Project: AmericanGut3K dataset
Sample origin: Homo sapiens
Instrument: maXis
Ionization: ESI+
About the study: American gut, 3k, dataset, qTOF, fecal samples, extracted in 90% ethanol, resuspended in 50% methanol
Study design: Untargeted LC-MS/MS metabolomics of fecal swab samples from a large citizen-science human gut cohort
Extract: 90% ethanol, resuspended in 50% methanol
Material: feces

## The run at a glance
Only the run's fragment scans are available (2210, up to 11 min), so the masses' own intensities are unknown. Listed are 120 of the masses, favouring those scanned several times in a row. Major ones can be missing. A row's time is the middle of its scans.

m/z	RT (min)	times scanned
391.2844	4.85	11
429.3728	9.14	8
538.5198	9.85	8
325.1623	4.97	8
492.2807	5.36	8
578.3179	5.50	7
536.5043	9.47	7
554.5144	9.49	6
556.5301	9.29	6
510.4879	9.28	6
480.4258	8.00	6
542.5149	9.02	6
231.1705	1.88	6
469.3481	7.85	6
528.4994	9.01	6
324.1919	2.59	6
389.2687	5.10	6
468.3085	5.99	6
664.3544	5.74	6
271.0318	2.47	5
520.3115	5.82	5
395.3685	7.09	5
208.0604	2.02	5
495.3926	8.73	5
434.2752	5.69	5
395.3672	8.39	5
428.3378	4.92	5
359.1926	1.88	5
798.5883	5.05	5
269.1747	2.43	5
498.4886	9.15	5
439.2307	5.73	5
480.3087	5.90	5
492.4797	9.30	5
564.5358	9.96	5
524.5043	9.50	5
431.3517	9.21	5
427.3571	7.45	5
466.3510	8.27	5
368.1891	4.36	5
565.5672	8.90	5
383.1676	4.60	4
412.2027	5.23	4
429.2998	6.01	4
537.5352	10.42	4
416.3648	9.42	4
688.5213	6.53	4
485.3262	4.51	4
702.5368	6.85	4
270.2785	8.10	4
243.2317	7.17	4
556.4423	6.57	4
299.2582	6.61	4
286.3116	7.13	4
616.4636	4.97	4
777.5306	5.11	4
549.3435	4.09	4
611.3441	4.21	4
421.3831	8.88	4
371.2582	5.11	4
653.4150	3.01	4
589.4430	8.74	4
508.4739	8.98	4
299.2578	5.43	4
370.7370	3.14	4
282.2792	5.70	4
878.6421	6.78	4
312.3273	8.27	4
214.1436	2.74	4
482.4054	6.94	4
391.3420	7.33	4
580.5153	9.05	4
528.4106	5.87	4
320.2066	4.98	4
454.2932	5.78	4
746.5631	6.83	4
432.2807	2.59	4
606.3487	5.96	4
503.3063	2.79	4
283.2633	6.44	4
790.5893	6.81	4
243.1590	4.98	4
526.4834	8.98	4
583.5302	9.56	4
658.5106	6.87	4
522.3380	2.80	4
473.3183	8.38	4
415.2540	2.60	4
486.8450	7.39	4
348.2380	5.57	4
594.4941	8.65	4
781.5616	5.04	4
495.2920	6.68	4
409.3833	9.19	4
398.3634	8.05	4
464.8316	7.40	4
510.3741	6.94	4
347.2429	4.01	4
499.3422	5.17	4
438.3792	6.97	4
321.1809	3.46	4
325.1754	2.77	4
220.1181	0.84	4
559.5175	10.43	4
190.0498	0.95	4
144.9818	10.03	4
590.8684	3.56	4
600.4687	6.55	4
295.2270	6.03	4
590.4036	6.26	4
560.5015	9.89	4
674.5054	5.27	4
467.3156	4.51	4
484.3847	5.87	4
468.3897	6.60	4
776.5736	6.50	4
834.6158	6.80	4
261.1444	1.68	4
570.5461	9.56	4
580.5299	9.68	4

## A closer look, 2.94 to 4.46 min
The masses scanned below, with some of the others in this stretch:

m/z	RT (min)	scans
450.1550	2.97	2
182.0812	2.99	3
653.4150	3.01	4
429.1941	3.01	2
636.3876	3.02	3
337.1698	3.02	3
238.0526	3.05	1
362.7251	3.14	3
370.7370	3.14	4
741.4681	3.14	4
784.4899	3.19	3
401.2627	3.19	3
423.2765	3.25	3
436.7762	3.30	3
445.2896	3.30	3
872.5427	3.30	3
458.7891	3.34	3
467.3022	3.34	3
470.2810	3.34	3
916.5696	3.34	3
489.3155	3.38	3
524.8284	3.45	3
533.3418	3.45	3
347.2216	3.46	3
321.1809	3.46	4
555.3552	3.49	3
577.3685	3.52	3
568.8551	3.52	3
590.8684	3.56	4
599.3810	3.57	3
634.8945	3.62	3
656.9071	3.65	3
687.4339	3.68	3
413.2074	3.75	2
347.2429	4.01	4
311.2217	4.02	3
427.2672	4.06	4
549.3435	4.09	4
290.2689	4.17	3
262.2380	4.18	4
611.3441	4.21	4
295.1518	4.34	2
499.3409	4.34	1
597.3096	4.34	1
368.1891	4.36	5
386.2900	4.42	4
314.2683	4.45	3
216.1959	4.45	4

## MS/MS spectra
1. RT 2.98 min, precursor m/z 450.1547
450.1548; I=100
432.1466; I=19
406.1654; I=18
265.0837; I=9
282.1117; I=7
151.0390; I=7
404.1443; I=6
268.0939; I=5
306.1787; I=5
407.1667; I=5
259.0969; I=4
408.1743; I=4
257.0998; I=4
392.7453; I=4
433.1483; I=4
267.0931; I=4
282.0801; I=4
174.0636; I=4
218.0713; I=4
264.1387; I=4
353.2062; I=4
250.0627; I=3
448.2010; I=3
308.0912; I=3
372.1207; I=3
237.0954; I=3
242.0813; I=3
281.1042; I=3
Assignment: Best ion formula, uncertain: C25H24NO7+.

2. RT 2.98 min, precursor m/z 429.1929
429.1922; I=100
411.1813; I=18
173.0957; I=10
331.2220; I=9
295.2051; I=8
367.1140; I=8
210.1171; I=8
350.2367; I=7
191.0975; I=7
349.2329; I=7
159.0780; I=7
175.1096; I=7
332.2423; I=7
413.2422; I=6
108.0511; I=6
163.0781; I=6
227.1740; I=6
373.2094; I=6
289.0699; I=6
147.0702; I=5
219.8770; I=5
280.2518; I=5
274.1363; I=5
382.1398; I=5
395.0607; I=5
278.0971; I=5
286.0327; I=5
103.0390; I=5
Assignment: Precursor loses H2O to 411.1813. Fragments with one fitting formula: 103.0390 C4H7O3+.

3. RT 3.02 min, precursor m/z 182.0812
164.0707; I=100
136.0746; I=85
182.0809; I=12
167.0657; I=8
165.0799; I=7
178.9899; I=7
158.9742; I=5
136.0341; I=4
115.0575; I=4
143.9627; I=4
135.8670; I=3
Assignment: Likely formula C9H11NO3 ([M+H]+, ion C9H12NO3+). Estimated probability 0.97.
Fragment ions:
- 182.0809: precursor
- 164.0707: C9H10NO2+ (H2O lost)
- 136.0746: C8H10NO+ (CH2O2 lost)

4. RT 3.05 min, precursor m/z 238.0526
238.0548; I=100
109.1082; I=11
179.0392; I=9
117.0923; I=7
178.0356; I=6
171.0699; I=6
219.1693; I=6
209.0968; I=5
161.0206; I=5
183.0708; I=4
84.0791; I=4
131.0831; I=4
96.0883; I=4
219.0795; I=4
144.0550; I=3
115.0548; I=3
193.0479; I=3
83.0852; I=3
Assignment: No annotation.

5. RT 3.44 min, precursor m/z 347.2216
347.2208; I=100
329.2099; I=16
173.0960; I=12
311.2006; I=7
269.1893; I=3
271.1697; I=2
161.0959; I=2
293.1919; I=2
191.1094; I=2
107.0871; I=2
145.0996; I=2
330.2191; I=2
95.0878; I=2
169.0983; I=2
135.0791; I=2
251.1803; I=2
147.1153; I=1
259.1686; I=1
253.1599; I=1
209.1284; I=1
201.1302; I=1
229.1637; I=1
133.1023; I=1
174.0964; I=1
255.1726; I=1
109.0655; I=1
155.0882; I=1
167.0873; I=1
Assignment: Composition C21H31O4+; not identified further. Estimated probability 1.00. Class: Steroids and steroid derivatives.
Fragment ions:
- 347.2208: precursor
- 330.2191: C21H30O3+•
- 329.2099: C21H29O3+ (H2O lost)
- 311.2006: C21H27O2+ (2 H2O lost)
- 269.1893: C19H25O+ (C2H6O3 lost)
- 259.1686: C17H23O2+ (C4H8O2 lost)
- 173.0960: C12H13O+
- 161.0959: C11H13O+
- 135.0791: C9H11O+
- 109.0655: C7H9O+
Ranked candidates for C21H30O4 [M+H]+:
- 19-Hydroxydeoxycorticosterone, CC12CCC3C(CCC4=CC(=O)CCC43CO)C1CCC2C(=O)CO 10%
- other 90%

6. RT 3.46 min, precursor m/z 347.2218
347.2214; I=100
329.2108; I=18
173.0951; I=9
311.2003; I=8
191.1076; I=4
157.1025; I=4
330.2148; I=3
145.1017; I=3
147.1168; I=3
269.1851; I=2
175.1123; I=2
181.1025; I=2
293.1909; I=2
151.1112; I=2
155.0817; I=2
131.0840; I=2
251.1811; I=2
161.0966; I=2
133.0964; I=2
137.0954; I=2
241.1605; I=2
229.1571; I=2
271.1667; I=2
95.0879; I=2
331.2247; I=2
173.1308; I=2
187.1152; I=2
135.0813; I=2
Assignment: Composition C21H31O4+; not identified further. Estimated probability 1.00.
Fragment ions:
- 347.2214: precursor
- 329.2108: C21H29O3+ (H2O lost)
- 311.2003: C21H27O2+ (2 H2O lost)
- 173.0951: C12H13O+
- 161.0966: C11H13O+
- 151.1112: C10H15O+
- 147.1168: C11H15+
- 145.1017: C11H13+
- 137.0954: C9H13O+
Ranked candidates for C21H30O4 [M+H]+:
- Corticosterone, CC12CCC(=O)C=C1CCC1C2C(O)CC2(C)C(C(=O)CO)CCC12 8%
- CC12CCC3C(C1CCC2=O)C1(CC2CC(=O)CCC23C)OCCO1 6%
- CC12OCC3OC4(O1)C1CC=C5CC(O)CCC5(C)C1CCC4(C)C32 4%
- other 82%

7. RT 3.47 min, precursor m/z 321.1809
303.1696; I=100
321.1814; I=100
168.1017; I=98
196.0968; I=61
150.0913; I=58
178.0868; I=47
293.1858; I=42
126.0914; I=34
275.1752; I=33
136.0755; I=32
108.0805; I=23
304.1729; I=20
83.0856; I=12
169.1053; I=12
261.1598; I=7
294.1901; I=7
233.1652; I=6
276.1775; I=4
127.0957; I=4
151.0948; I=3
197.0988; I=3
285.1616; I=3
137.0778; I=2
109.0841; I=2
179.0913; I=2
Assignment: Composition C17H25N2O4+; not identified further. Estimated probability 1.00.
Fragment ions:
- 321.1814: precursor
- 303.1696: C17H23N2O3+ (H2O lost)
- 293.1858: C16H25N2O3+ (CO lost)
- 275.1752: C16H23N2O2+ (CH2O2 lost)
- 261.1598: C15H21N2O2+ (C2H4O2 lost)
- 233.1652: C14H21N2O+ (C3H4O3 lost)
- 196.0968: C10H14NO3+
- 178.0868: C10H12NO2+
- 168.1017: C9H14NO2+
- 150.0913: C9H12NO+
- 136.0755: C8H10NO+
- 126.0914: C7H12NO+
- 108.0805: C7H10N+
- 83.0856: C6H11+

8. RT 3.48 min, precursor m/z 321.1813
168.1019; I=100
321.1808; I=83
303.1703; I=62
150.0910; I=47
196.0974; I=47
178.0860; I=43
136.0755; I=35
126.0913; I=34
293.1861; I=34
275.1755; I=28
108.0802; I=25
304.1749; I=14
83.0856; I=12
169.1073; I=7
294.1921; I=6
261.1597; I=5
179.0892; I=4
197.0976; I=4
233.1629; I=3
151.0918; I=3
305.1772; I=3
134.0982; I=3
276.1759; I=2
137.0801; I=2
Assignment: Likely formula C17H24N2O4 ([M+H]+, ion C17H25N2O4+). Estimated probability 0.91.
Fragment ions:
- 321.1808: precursor
- 303.1703: C17H23N2O3+ (H2O lost)
- 293.1861: C16H25N2O3+ (CO lost)
- 275.1755: C16H23N2O2+ (CH2O2 lost)
- 261.1597: C15H21N2O2+ (C2H4O2 lost)
- 178.0860: C10H12NO2+
- 168.1019: C9H14NO2+
- 150.0910: C9H12NO+
- 136.0755: C8H10NO+
- 126.0913: C7H12NO+
- 108.0802: C7H10N+
- 83.0856: C6H11+

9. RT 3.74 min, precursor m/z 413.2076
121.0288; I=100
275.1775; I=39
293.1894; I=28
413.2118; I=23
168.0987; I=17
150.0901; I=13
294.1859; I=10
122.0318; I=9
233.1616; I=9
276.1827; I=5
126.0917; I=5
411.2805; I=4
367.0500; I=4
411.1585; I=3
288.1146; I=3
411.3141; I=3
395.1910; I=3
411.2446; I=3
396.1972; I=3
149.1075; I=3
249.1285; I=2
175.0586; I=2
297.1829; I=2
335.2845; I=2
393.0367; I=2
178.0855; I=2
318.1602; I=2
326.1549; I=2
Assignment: Composition C23H29N2O5+; not identified further. Estimated probability 0.97.
Fragment ions:
- 293.1894: C21H25O+
- 150.0901: C9H12NO+
- 126.0917: C7H12NO+
- 121.0288: C7H5O2+

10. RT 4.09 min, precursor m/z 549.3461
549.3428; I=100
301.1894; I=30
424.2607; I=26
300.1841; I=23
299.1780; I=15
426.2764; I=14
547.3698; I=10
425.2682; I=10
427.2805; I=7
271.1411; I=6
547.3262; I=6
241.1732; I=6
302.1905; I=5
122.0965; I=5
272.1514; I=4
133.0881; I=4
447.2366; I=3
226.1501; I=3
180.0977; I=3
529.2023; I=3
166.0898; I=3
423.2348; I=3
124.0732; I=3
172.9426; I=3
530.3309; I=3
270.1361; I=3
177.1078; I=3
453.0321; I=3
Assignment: Likely formula C32H44N4O4 ([M+H]+, ion C32H45N4O4+). Estimated probability 0.90.
Fragment ions:
- 549.3428: precursor
- 447.2366: C26H31N4O3+
- 425.2682: C27H37O4+
- 424.2607: C27H36O4+•
- 301.1894: C18H25N2O2+
- 299.1780: C23H23+
- 272.1514: C16H20N2O2+•
- 180.0977: C5H14N3O4+
- 122.0965: C8H12N+

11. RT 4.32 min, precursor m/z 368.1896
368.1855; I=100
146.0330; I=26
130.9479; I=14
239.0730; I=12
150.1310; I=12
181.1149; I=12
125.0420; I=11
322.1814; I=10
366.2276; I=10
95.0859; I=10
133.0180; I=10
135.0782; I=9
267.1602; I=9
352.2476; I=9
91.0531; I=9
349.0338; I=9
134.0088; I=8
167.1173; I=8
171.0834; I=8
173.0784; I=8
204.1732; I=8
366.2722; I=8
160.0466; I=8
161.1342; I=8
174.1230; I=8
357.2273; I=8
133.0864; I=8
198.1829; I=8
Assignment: Fragments with one fitting formula: 174.1230 C7H16N3O2+, 167.1173 C9H15N2O+.

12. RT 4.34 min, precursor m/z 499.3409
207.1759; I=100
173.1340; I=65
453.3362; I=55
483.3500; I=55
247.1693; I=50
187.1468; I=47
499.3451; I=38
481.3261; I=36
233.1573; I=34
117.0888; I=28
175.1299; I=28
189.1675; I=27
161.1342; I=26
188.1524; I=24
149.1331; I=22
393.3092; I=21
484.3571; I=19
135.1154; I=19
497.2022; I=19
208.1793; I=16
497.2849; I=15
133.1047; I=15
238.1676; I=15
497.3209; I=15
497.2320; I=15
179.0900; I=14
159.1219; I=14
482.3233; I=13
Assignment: Best ion formula, uncertain: C31H47O5+.

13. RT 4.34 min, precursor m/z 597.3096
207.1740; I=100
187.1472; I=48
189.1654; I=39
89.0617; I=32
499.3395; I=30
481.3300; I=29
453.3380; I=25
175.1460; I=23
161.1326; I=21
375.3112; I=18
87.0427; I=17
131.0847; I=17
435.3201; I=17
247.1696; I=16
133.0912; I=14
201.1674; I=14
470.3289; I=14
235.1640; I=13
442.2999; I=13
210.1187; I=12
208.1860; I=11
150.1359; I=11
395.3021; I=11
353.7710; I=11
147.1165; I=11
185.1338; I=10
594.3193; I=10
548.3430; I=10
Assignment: Best ion formula, uncertain: C31H49O9S+.

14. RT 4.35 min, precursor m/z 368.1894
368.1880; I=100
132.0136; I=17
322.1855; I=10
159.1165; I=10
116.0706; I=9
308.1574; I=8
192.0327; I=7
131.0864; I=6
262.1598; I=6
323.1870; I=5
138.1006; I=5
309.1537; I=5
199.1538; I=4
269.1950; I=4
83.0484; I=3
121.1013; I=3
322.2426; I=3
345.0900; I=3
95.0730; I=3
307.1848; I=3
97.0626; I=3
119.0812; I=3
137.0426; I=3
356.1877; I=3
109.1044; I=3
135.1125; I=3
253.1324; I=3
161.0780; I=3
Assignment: Composition C19H30NO4S+; not identified further. This scan alone may not settle the call.

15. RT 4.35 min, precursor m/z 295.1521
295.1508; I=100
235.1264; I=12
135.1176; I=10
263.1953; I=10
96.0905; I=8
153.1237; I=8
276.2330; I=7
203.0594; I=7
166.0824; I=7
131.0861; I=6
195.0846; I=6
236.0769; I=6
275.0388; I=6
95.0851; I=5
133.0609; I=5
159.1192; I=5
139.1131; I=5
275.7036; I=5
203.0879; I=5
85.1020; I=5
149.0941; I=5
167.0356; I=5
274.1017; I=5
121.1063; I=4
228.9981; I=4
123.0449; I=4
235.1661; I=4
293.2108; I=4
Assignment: Best ion formula, uncertain: C14H24NaO5+. This scan alone may not settle the call.

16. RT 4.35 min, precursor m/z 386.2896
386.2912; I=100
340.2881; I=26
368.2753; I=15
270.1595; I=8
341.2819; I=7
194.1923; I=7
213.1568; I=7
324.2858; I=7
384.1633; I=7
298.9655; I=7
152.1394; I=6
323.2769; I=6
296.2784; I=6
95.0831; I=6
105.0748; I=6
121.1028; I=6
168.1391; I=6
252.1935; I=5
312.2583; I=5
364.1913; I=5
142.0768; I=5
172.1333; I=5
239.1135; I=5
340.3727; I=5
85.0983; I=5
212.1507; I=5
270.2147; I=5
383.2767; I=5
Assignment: Best ion formula, uncertain: C21H40NO5+. This scan alone may not settle the call.

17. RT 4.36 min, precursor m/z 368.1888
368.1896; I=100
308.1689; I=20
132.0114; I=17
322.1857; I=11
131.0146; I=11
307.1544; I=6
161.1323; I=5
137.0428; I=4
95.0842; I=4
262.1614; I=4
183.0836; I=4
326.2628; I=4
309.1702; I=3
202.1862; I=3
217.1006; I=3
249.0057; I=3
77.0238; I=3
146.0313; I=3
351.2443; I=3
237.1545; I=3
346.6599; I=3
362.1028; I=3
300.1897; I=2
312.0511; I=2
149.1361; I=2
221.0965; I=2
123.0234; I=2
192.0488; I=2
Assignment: Composition C19H30NO4S+; not identified further. This scan alone may not settle the call.

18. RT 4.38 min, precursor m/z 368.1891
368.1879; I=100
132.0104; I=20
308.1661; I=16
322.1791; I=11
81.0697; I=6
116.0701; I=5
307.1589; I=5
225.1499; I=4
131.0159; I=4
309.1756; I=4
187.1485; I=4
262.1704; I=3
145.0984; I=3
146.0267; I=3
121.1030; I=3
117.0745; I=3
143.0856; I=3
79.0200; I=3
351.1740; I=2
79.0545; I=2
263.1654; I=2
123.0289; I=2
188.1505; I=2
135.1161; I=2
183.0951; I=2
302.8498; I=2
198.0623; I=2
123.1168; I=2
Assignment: Best ion formula, uncertain: C19H30NO4S+. Estimated probability 0.68.
Fragment ions:
- 368.1879: precursor
- 309.1756: C17H27NO2S+•
- 308.1661: C17H26NO2S+ (C2H4O2 lost)
- 307.1589: C17H25NO2S+•
- 263.1654: C19H21N+•
- 225.1499: C16H19N+•
- 187.1485: C14H19+
- 146.0267: C5H8NO2S+
- 143.0856: C11H11+
- 135.1161: C10H15+
- 132.0104: C4H6NO2S+
- 131.0159: C5H7O2S+
- 123.1168: C9H15+
- 116.0701: C5H10NO2+
- 81.0697: C6H9+
- 79.0545: C6H7+
Ranked candidates for C19H26O4S [M+NH4]+:
- Propargite, C#CCOS(=O)OC1CCCCC1Oc1ccc(C(C)(C)C)cc1 21%
- other 79%

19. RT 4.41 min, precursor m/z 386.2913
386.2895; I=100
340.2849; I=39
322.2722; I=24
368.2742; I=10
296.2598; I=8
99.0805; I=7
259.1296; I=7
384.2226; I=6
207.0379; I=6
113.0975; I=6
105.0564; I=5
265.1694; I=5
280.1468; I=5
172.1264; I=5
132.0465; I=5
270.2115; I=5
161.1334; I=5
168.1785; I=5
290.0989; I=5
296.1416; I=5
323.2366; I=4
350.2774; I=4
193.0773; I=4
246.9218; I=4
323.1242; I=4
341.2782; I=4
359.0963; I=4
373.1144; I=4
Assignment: Precursor loses CH2O2 to 340.2849. Fragments with one fitting formula: 99.0805 C6H11O+.

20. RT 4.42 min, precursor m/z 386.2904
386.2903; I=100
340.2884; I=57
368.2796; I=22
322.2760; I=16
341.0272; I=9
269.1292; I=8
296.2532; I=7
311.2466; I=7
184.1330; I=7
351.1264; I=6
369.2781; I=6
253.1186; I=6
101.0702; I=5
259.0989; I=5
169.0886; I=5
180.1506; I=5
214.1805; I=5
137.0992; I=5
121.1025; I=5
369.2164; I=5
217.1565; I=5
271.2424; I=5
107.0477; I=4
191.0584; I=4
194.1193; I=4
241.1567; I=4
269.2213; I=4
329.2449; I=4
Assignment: Best ion formula, uncertain: C21H40NO5+.

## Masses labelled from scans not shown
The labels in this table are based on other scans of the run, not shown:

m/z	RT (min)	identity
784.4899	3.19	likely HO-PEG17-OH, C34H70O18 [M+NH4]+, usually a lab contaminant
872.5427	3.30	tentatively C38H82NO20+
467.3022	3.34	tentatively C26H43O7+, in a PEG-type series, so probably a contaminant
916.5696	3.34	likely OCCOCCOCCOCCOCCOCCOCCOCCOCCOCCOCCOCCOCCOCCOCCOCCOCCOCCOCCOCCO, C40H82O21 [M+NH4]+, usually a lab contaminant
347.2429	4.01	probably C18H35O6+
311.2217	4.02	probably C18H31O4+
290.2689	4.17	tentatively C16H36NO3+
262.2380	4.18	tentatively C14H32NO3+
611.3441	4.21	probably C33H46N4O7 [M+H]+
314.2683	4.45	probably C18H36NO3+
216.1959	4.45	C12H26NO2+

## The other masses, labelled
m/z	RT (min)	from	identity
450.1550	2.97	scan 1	tentatively C25H24NO7+
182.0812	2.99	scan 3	probably C9H11NO3 [M+H]+
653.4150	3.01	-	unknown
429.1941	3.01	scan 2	unknown
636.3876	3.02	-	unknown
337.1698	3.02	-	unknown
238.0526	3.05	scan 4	unknown
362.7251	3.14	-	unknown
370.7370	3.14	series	likely an ethoxylated polymer, one of a series 44.026 Da apart in neutral mass
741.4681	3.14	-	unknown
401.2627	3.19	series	likely an ethoxylated polymer, one of a series 44.026 Da apart in neutral mass
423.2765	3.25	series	likely an ethoxylated polymer, one of a series 44.026 Da apart in neutral mass
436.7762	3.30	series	likely an ethoxylated polymer, one of a series 44.026 Da apart in neutral mass
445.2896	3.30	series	likely an ethoxylated polymer, one of a series 44.026 Da apart in neutral mass
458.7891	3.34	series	likely an ethoxylated polymer, one of a series 44.026 Da apart in neutral mass
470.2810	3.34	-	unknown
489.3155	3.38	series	likely an ethoxylated polymer, one of a series 44.026 Da apart in neutral mass
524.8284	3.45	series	likely an ethoxylated polymer, one of a series 44.026 Da apart in neutral mass
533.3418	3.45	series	likely an ethoxylated polymer, one of a series 44.026 Da apart in neutral mass
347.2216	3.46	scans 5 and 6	C21H31O4+
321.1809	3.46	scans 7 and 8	probably C17H24N2O4 [M+H]+
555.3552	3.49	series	likely an ethoxylated polymer, one of a series 44.026 Da apart in neutral mass
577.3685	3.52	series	likely an ethoxylated polymer, one of a series 44.026 Da apart in neutral mass
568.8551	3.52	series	likely an ethoxylated polymer, one of a series 44.026 Da apart in neutral mass
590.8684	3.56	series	likely an ethoxylated polymer, one of a series 44.026 Da apart in neutral mass
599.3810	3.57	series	likely an ethoxylated polymer, one of a series 44.026 Da apart in neutral mass
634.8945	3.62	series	likely an ethoxylated polymer, one of a series 44.026 Da apart in neutral mass
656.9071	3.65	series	likely an ethoxylated polymer, one of a series 44.026 Da apart in neutral mass
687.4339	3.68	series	likely an ethoxylated polymer, one of a series 44.026 Da apart in neutral mass
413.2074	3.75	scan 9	C23H29N2O5+
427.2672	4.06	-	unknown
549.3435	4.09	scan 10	probably C32H44N4O4 [M+H]+
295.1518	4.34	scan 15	tentatively C14H24NaO5+
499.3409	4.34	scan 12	tentatively C31H47O5+
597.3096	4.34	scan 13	tentatively C31H49O9S+
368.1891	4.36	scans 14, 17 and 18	probably C19H30NO4S+
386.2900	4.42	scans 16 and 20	tentatively C21H40NO5+